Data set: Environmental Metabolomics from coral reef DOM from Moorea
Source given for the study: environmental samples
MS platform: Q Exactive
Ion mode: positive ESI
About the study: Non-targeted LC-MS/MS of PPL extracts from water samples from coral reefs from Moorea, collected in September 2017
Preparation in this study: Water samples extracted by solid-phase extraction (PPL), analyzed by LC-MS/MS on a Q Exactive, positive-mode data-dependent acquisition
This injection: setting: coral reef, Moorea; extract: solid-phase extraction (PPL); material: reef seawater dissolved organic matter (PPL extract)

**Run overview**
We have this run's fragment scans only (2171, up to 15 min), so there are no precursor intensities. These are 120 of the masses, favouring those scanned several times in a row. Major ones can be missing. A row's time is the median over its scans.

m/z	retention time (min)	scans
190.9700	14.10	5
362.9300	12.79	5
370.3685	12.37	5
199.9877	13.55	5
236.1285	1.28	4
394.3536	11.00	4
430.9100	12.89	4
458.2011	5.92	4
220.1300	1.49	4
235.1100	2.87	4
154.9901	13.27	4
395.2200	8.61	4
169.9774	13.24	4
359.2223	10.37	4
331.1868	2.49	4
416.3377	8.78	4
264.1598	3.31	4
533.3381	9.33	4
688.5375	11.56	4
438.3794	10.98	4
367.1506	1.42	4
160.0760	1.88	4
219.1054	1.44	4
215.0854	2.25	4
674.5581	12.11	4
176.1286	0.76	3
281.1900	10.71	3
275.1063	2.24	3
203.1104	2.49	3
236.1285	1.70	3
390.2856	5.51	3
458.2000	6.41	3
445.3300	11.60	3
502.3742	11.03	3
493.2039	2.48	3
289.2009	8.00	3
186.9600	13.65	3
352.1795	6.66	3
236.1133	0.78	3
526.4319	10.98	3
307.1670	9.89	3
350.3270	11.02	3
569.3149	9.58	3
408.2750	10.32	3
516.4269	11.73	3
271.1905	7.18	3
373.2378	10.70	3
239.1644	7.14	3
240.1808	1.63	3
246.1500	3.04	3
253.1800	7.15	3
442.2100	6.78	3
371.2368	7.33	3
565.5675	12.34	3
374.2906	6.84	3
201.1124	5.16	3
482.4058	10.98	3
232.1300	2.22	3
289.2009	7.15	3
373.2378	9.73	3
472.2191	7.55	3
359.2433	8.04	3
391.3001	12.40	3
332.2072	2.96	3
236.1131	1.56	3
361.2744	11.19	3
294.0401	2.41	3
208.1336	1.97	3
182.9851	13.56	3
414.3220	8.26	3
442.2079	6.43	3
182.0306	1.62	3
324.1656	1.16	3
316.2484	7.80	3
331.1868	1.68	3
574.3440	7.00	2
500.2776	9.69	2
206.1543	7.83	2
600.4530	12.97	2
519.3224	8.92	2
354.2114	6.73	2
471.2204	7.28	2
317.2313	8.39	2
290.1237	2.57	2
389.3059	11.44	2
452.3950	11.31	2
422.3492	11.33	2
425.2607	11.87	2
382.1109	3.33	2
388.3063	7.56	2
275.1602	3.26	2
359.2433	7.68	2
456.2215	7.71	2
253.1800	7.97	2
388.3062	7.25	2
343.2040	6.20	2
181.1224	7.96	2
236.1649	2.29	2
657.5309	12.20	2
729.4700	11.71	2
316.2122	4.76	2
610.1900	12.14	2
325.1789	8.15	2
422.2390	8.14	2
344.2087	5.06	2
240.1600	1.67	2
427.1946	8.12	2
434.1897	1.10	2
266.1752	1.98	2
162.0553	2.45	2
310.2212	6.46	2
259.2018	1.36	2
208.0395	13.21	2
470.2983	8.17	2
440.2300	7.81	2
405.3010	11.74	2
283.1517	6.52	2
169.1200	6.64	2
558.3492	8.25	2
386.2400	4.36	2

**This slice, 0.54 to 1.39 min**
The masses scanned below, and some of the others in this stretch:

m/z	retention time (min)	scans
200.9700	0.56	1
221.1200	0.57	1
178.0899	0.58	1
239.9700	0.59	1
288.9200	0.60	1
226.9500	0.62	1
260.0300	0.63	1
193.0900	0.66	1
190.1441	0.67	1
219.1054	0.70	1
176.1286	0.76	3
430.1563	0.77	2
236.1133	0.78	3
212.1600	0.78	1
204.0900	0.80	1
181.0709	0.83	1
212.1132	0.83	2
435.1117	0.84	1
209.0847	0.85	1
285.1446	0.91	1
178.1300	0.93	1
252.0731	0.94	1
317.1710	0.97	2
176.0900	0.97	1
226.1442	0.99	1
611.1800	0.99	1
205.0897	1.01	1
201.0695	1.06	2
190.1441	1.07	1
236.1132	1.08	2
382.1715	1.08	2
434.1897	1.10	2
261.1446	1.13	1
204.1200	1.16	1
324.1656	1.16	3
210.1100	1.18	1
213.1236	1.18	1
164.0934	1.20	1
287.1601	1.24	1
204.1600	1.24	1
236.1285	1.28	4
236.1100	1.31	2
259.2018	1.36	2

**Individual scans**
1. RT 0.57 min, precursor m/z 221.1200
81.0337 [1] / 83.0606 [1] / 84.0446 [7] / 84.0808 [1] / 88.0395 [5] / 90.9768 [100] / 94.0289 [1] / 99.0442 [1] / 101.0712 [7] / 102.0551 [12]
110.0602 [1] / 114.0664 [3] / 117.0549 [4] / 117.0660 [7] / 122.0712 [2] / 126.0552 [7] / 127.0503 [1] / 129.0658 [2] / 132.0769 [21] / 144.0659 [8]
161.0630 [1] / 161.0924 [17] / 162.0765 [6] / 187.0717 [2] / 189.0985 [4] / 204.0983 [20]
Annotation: Not annotated.

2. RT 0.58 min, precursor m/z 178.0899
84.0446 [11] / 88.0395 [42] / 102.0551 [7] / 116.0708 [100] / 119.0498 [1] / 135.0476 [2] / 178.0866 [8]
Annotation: The ion is C7H16NO2S+. Estimated probability 0.99.
Peak assignments: 84.0446 C4H6NO+; 88.0395 C3H6NO2+ (C4H10S lost); 102.0551 C4H8NO2+ (C3H8S lost); 116.0708 C5H10NO2+ (C2H6S lost)
Candidates for C7H16NO2S [M]+, with the chance of each: (3-amino-4-methoxy-4-oxobutyl)-dimethylsulfanium, COC(=O)C(N)CC[S+](C)C: 0.31; none of these: 0.69

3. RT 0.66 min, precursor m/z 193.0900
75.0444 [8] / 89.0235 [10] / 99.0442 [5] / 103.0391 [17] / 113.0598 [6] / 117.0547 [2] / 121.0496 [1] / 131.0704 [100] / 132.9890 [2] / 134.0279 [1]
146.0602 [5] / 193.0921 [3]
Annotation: C8H17O3S+; most likely C8H17O3S as [M]+. No structure assigned. Estimated probability 0.73.
Peak assignments: 75.0444 C3H7O2+; 89.0235 C3H5O3+; 99.0442 C5H7O2+; 103.0391 C4H7O3+ (C4H10S lost); 113.0598 C6H9O2+; 131.0704 C6H11O3+ (C2H6S lost)
Candidates for C8H17O3S [M]+, with the chance of each: COC(=O)C(O)CCC[S+](C)C (in silico): 0.12; COC(=O)C(CC[S+](C)C)OC (in silico): 0.03; none of these: 0.85

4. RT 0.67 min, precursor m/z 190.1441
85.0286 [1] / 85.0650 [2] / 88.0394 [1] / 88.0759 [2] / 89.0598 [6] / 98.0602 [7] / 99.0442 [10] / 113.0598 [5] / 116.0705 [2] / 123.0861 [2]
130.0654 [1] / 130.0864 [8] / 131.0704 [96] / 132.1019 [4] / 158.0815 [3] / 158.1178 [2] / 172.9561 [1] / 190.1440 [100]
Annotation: The ion is C9H20NO3+. Estimated probability 1.00.
Peak assignments: 89.0598 C4H9O2+; 98.0602 C5H8NO+; 99.0442 C5H7O2+; 113.0598 C6H9O2+; 130.0864 C6H12NO2+ (C3H8O lost); 131.0704 C6H11O3+ (C3H9N lost); 190.1440 precursor

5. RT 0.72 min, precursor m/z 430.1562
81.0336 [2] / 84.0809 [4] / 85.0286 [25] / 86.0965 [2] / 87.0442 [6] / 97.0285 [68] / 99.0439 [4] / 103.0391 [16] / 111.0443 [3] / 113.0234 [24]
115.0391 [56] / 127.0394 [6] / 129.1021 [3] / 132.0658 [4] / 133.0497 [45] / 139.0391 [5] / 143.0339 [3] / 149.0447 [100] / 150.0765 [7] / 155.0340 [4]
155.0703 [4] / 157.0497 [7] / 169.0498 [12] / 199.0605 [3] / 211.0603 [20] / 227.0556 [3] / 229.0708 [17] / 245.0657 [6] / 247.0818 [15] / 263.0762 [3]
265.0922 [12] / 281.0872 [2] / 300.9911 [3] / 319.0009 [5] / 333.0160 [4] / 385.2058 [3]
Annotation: C15H28NO13+; most likely C15H24O13 as [M+NH4]+. No structure assigned. Estimated probability 1.00.
Peak assignments: 85.0286 C4H5O2+; 87.0442 C4H7O2+; 97.0285 C5H5O2+; 103.0391 C4H7O3+; 113.0234 C5H5O3+; 115.0391 C5H7O3+; 127.0394 C6H7O3+; 133.0497 C5H9O4+; 139.0391 C7H7O3+; 149.0447 C5H9O5+; 150.0765 C5H12NO4+; 157.0497 C7H9O4+; 169.0498 C8H9O4+; 211.0603 C10H11O5+; 229.0708 C10H13O6+; 247.0818 C10H15O7+; 265.0922 C10H17O8+

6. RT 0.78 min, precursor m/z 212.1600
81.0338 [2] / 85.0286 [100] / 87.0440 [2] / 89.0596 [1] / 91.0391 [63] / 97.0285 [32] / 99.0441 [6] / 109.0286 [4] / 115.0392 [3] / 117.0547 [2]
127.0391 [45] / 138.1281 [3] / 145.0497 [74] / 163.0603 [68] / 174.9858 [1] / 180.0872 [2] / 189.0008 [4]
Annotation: No annotation.

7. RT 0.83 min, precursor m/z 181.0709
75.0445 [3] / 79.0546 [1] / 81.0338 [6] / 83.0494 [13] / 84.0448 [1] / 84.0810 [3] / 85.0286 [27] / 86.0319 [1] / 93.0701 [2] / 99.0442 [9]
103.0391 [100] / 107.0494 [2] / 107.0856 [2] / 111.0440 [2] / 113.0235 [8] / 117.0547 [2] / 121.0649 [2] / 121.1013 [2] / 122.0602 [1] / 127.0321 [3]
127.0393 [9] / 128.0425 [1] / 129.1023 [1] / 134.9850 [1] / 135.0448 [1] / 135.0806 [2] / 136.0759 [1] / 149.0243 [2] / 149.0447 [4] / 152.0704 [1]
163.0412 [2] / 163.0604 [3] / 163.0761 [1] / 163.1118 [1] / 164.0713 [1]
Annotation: C6H13O6+; most likely C6H12O6 as [M+H]+. No structure assigned. Estimated probability 0.94.
Peak assignments: 81.0338 C5H5O+; 83.0494 C5H7O+; 85.0286 C4H5O2+; 99.0442 C5H7O2+; 103.0391 C4H7O3+ (C2H6O3 lost); 113.0235 C5H5O3+; 127.0393 C6H7O3+ (3 H2O lost); 149.0447 C5H9O5+ (CH4O lost)

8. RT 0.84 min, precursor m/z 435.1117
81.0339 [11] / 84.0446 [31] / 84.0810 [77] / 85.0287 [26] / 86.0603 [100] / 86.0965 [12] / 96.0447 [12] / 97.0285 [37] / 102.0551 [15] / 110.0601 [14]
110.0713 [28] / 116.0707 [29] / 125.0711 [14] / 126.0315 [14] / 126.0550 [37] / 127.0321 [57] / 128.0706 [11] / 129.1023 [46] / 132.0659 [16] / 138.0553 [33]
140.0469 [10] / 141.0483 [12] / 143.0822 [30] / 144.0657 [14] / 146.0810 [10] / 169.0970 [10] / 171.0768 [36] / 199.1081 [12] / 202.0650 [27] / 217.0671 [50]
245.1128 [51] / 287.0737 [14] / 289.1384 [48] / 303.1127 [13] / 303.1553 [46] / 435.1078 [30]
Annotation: Comes out with scan 5, and together they fit one molecule, C15H24O13, as [M+NH4]+ there and [M+Na]+ here. From this scan alone: Low-mass fragments fit 171.0768 C7H11N2O3+, 169.0970 C8H13N2O2+, 146.0810 C6H12NO3+, 144.0657 C6H10NO3+, 143.0822 C6H11N2O2+, 138.0553 C7H8NO2+, 132.0659 C5H10NO3+, 129.1023 C6H13N2O+, 128.0706 C6H10NO2+, 126.0550 C6H8NO2+, 125.0711 C6H9N2O+, 116.0707 C5H10NO2+, 110.0713 C5H8N3+, 110.0601 C6H8NO+, 102.0551 C4H8NO2+, 97.0285 C5H5O2+, 96.0447 C5H6NO+, 86.0965 C5H12N+, 86.0603 C4H8NO+, 85.0287 C4H5O2+, 84.0810 C5H10N+, 84.0446 C4H6NO+, 81.0339 C5H5O+.

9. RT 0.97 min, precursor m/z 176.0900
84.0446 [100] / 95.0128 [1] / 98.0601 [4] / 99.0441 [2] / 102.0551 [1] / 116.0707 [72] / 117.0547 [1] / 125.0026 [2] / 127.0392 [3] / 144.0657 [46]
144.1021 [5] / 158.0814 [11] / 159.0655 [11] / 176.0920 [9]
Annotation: C7H14NO4+; most likely C7H13NO4 as [M+H]+. No structure assigned. Estimated probability 0.91. Class: Carboxylic acids and derivatives.
Peak assignments: 84.0446 C4H6NO+ (C3H8O3 lost); 116.0707 C5H10NO2+ (C2H4O2 lost); 144.0657 C6H10NO3+ (CH4O lost); 158.0814 C7H12NO3+ (H2O lost); 159.0655 C7H11O4+ (NH3 lost); 176.0920 precursor
Candidates for C7H13NO4 [M+H]+, with the chance of each: dimethyl 2-aminopentanedioate, COC(=O)CCC(N)C(=O)OC: 0.37; none of these: 0.63

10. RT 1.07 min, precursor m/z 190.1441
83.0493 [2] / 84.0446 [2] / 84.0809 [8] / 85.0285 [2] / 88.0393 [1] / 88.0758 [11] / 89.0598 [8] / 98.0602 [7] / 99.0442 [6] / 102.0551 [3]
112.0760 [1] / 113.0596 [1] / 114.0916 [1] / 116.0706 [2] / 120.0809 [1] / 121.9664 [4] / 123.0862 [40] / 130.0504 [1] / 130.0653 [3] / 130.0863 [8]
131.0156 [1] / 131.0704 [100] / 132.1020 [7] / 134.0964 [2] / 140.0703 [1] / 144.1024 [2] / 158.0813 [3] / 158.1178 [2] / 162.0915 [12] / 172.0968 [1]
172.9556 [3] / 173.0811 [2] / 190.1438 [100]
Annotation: The ion is C9H20NO3+. Estimated probability 1.00.
Peak assignments: 84.0809 C5H10N+; 88.0758 C4H10NO+; 89.0598 C4H9O2+; 98.0602 C5H8NO+; 99.0442 C5H7O2+; 130.0863 C6H12NO2+ (C3H8O lost); 131.0704 C6H11O3+ (C3H9N lost); 132.1020 C6H14NO2+ (C3H6O lost); 190.1438 precursor
Candidates for C9H20NO3 [M]+, with the chance of each: [(2R)-4-ethoxy-2-hydroxy-4-oxobutyl]-trimethylazanium, CCOC(=O)CC(O)C[N+](C)(C)C: 0.09; CC(O)CC(=O)OCC[N+](C)(C)C (in silico): 0.06; C[N+](C)(C)CCCC(=O)OCCO (in silico): 0.03; none of these: 0.82

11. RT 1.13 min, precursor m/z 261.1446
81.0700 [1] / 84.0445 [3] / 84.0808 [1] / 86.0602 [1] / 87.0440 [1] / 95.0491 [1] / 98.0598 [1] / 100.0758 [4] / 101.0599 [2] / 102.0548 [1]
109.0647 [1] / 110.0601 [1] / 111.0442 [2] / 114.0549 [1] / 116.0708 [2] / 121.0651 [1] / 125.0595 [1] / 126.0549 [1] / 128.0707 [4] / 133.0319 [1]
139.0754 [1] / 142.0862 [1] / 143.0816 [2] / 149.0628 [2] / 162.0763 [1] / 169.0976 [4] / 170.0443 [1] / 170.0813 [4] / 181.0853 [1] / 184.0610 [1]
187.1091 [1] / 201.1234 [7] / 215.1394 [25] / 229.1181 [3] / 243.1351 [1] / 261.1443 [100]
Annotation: C11H21N2O5+; most likely C11H20N2O5 as [M+H]+. No structure assigned. Estimated probability 0.92. Class: Carboxylic acids and derivatives.
Peak assignments: 84.0445 C4H6NO+; 84.0808 C5H10N+; 95.0491 C6H7O+; 100.0758 C5H10NO+; 101.0599 C5H9O2+; 109.0647 C7H9O+; 110.0601 C6H8NO+; 111.0442 C6H7O2+; 116.0708 C5H10NO2+; 126.0549 C6H8NO2+; 128.0707 C6H10NO2+; 143.0816 C6H11N2O2+; 162.0763 C6H12NO4+ (C5H9NO lost); 169.0976 C8H13N2O2+ (C3H8O3 lost); 170.0813 C8H12NO3+ (C3H9NO2 lost); 184.0610 C8H10NO4+; 201.1234 C9H17N2O3+ (C2H4O2 lost); 215.1394 C10H19N2O3+ (CH2O2 lost); 229.1181 C10H17N2O4+ (CH4O lost); 261.1443 precursor

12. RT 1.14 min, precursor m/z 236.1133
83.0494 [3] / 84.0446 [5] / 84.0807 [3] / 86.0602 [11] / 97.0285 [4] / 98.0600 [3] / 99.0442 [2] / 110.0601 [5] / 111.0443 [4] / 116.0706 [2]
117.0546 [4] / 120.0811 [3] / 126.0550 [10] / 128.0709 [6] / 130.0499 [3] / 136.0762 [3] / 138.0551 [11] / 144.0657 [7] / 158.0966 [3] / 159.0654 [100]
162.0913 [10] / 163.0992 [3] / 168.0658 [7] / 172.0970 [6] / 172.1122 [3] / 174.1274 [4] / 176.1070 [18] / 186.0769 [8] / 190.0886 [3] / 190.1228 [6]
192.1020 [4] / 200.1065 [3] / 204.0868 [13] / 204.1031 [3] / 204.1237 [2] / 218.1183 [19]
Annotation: Ion formula probably C9H18NO6+. Estimated probability 0.85.
Peak assignments: 84.0446 C4H6NO+; 86.0602 C4H8NO+; 97.0285 C5H5O2+; 110.0601 C6H8NO+; 111.0443 C6H7O2+; 126.0550 C6H8NO2+; 128.0709 C6H10NO2+; 138.0551 C7H8NO2+; 144.0657 C6H10NO3+ (C3H8O3 lost); 159.0654 C7H11O4+ (C2H7NO2 lost); 168.0658 C8H10NO3+; 172.0970 C8H14NO3+ (CH2O2 + H2O lost); 186.0769 C8H12NO4+; 204.0868 C8H14NO5+ (CH4O lost)
Candidates, with the chance of each: triacetin, CC(=O)OCC(COC(C)=O)OC(C)=O as [M+NH4]+: 0.10; Methyl 2-acetamido-2-deoxy-glucopyranoside, COC1OC(CO)C(O)C(O)C1NC(C)=O as [M+H]+: 0.04; none of these: 0.86

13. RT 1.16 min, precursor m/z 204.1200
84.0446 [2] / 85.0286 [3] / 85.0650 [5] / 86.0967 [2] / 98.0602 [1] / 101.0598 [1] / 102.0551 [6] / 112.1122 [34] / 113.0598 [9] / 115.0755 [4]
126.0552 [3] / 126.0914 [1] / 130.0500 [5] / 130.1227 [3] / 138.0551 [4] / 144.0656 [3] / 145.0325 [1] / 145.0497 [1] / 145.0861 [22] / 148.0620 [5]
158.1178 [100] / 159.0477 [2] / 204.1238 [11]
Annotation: No confident match or formula.

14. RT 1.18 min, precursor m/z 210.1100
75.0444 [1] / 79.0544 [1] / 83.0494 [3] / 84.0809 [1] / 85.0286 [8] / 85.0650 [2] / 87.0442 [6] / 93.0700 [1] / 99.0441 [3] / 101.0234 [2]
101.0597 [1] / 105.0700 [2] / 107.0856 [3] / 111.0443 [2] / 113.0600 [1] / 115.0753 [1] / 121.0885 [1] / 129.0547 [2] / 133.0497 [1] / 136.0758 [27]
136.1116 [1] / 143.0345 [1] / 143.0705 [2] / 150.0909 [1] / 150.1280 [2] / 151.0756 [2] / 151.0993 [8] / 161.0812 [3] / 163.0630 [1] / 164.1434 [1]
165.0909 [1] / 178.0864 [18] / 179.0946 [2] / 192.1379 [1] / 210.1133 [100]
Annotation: Low-mass fragments fit 143.0705 C7H11O3+, 136.0758 C8H10NO+, 129.0547 C6H9O3+, 101.0234 C4H5O3+, 99.0441 C5H7O2+, 87.0442 C4H7O2+, 85.0650 C5H9O+, 85.0286 C4H5O2+, 83.0494 C5H7O+.

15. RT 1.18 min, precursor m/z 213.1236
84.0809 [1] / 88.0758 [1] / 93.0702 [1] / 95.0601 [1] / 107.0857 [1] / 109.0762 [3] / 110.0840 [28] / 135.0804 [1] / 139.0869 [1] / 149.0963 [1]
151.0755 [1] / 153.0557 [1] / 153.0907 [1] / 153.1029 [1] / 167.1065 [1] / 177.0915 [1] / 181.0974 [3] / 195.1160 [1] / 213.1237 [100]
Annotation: The ion is C10H17N2O3+. Estimated probability 0.95.
Peak assignments: 88.0758 C4H10NO+; 109.0762 C6H9N2+; 181.0974 C9H13N2O2+ (CH4O lost); 213.1237 precursor

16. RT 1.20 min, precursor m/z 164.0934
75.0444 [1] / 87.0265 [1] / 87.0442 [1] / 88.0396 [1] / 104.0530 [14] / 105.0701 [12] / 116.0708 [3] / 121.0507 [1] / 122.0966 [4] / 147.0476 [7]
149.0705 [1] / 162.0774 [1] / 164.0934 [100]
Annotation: Low-mass fragments fit 122.0966 C8H12N+, 121.0507 C5H5N4+, 116.0708 C5H10NO2+, 105.0701 C8H9+, 88.0396 C3H6NO2+, 75.0444 C3H7O2+.

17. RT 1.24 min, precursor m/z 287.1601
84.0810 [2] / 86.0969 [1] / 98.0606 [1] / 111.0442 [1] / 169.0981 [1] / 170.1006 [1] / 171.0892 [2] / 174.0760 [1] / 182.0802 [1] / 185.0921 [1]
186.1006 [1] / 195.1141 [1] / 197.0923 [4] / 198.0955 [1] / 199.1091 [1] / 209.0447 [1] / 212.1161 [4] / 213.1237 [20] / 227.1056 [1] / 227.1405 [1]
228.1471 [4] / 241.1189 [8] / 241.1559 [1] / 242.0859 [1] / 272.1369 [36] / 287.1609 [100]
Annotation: C13H23N2O5+; most likely C13H22N2O5 as [M+H]+. No structure assigned. Estimated probability 0.87. Class: Carboxylic acids and derivatives.
Peak assignments: 84.0810 C5H10N+; 197.0923 C9H13N2O3+ (C4H10O2 lost); 212.1161 C10H16N2O3+•; 213.1237 C10H17N2O3+ (C3H6O2 lost); 241.1189 C11H17N2O4+ (C2H6O lost); 272.1369 C12H20N2O5+•; 287.1609 precursor

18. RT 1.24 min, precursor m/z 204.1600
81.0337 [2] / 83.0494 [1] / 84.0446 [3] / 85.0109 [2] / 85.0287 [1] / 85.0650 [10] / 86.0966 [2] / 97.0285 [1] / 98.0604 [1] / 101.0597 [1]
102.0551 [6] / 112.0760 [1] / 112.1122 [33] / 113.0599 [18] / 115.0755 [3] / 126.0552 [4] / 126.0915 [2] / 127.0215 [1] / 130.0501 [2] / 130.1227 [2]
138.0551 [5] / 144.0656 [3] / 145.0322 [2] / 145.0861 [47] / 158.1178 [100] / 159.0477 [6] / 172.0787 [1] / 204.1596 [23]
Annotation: C10H22NO3+; most likely C10H21NO3 as [M+H]+. No structure assigned. Estimated probability 0.79.
Peak assignments: 85.0650 C5H9O+; 102.0551 C4H8NO2+; 112.1122 C7H14N+ (C3H8O3 lost); 145.0861 C7H13O3+ (C3H9N lost); 158.1178 C8H16NO2+ (C2H6O lost); 204.1596 precursor

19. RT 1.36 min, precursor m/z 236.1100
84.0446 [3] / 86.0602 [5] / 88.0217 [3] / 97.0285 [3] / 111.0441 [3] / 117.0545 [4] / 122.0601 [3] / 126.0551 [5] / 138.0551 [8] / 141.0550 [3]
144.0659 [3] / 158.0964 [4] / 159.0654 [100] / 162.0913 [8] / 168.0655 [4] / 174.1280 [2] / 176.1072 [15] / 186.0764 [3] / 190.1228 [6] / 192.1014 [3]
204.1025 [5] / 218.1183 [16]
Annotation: Low-mass fragments fit 86.0602 C4H8NO+.

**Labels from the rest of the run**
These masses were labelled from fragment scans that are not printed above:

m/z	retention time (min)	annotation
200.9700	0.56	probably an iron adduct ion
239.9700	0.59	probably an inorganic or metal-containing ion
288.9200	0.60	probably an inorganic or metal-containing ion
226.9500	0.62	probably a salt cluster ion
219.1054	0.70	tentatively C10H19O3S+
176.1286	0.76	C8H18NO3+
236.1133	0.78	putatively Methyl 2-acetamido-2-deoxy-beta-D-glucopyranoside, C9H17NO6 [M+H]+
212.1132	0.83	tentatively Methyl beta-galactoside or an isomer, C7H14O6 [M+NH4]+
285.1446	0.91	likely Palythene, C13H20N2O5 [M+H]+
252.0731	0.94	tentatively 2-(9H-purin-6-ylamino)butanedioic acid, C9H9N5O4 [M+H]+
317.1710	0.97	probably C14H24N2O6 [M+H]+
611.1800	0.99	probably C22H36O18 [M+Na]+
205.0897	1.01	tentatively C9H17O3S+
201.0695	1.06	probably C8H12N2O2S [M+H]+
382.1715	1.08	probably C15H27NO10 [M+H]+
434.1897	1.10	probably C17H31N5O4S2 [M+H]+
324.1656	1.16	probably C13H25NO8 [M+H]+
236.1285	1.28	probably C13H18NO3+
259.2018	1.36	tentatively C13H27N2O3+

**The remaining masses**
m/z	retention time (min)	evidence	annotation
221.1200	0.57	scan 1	unassigned
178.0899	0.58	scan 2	C7H16NO2S+
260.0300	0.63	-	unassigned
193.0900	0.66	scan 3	probably C8H17O3S [M]+
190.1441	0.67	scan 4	C9H20NO3+
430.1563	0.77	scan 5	probably C15H24O13 [M+NH4]+
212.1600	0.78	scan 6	unassigned
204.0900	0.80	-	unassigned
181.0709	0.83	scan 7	probably C6H12O6 [M+H]+
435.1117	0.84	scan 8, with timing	probably [M+Na]+ of the molecule that gives 430.1563 (C15H24O13)
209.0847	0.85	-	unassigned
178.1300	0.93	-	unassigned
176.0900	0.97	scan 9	probably C7H13NO4 [M+H]+
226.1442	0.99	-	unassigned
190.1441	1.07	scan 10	C9H20NO3+
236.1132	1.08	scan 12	tentatively C9H18NO6+
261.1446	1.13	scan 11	probably C11H20N2O5 [M+H]+
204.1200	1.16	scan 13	unassigned
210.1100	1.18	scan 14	unassigned
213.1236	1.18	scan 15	C10H17N2O3+
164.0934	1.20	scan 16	unassigned
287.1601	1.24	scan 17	probably C13H22N2O5 [M+H]+
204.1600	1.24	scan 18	probably C10H21NO3 [M+H]+
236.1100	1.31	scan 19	unassigned

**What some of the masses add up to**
- At 0.77 min, 2 masses probably come from one molecule, C15H24O13: 430.1563 [M+NH4]+ and 435.1117 [M+Na]+.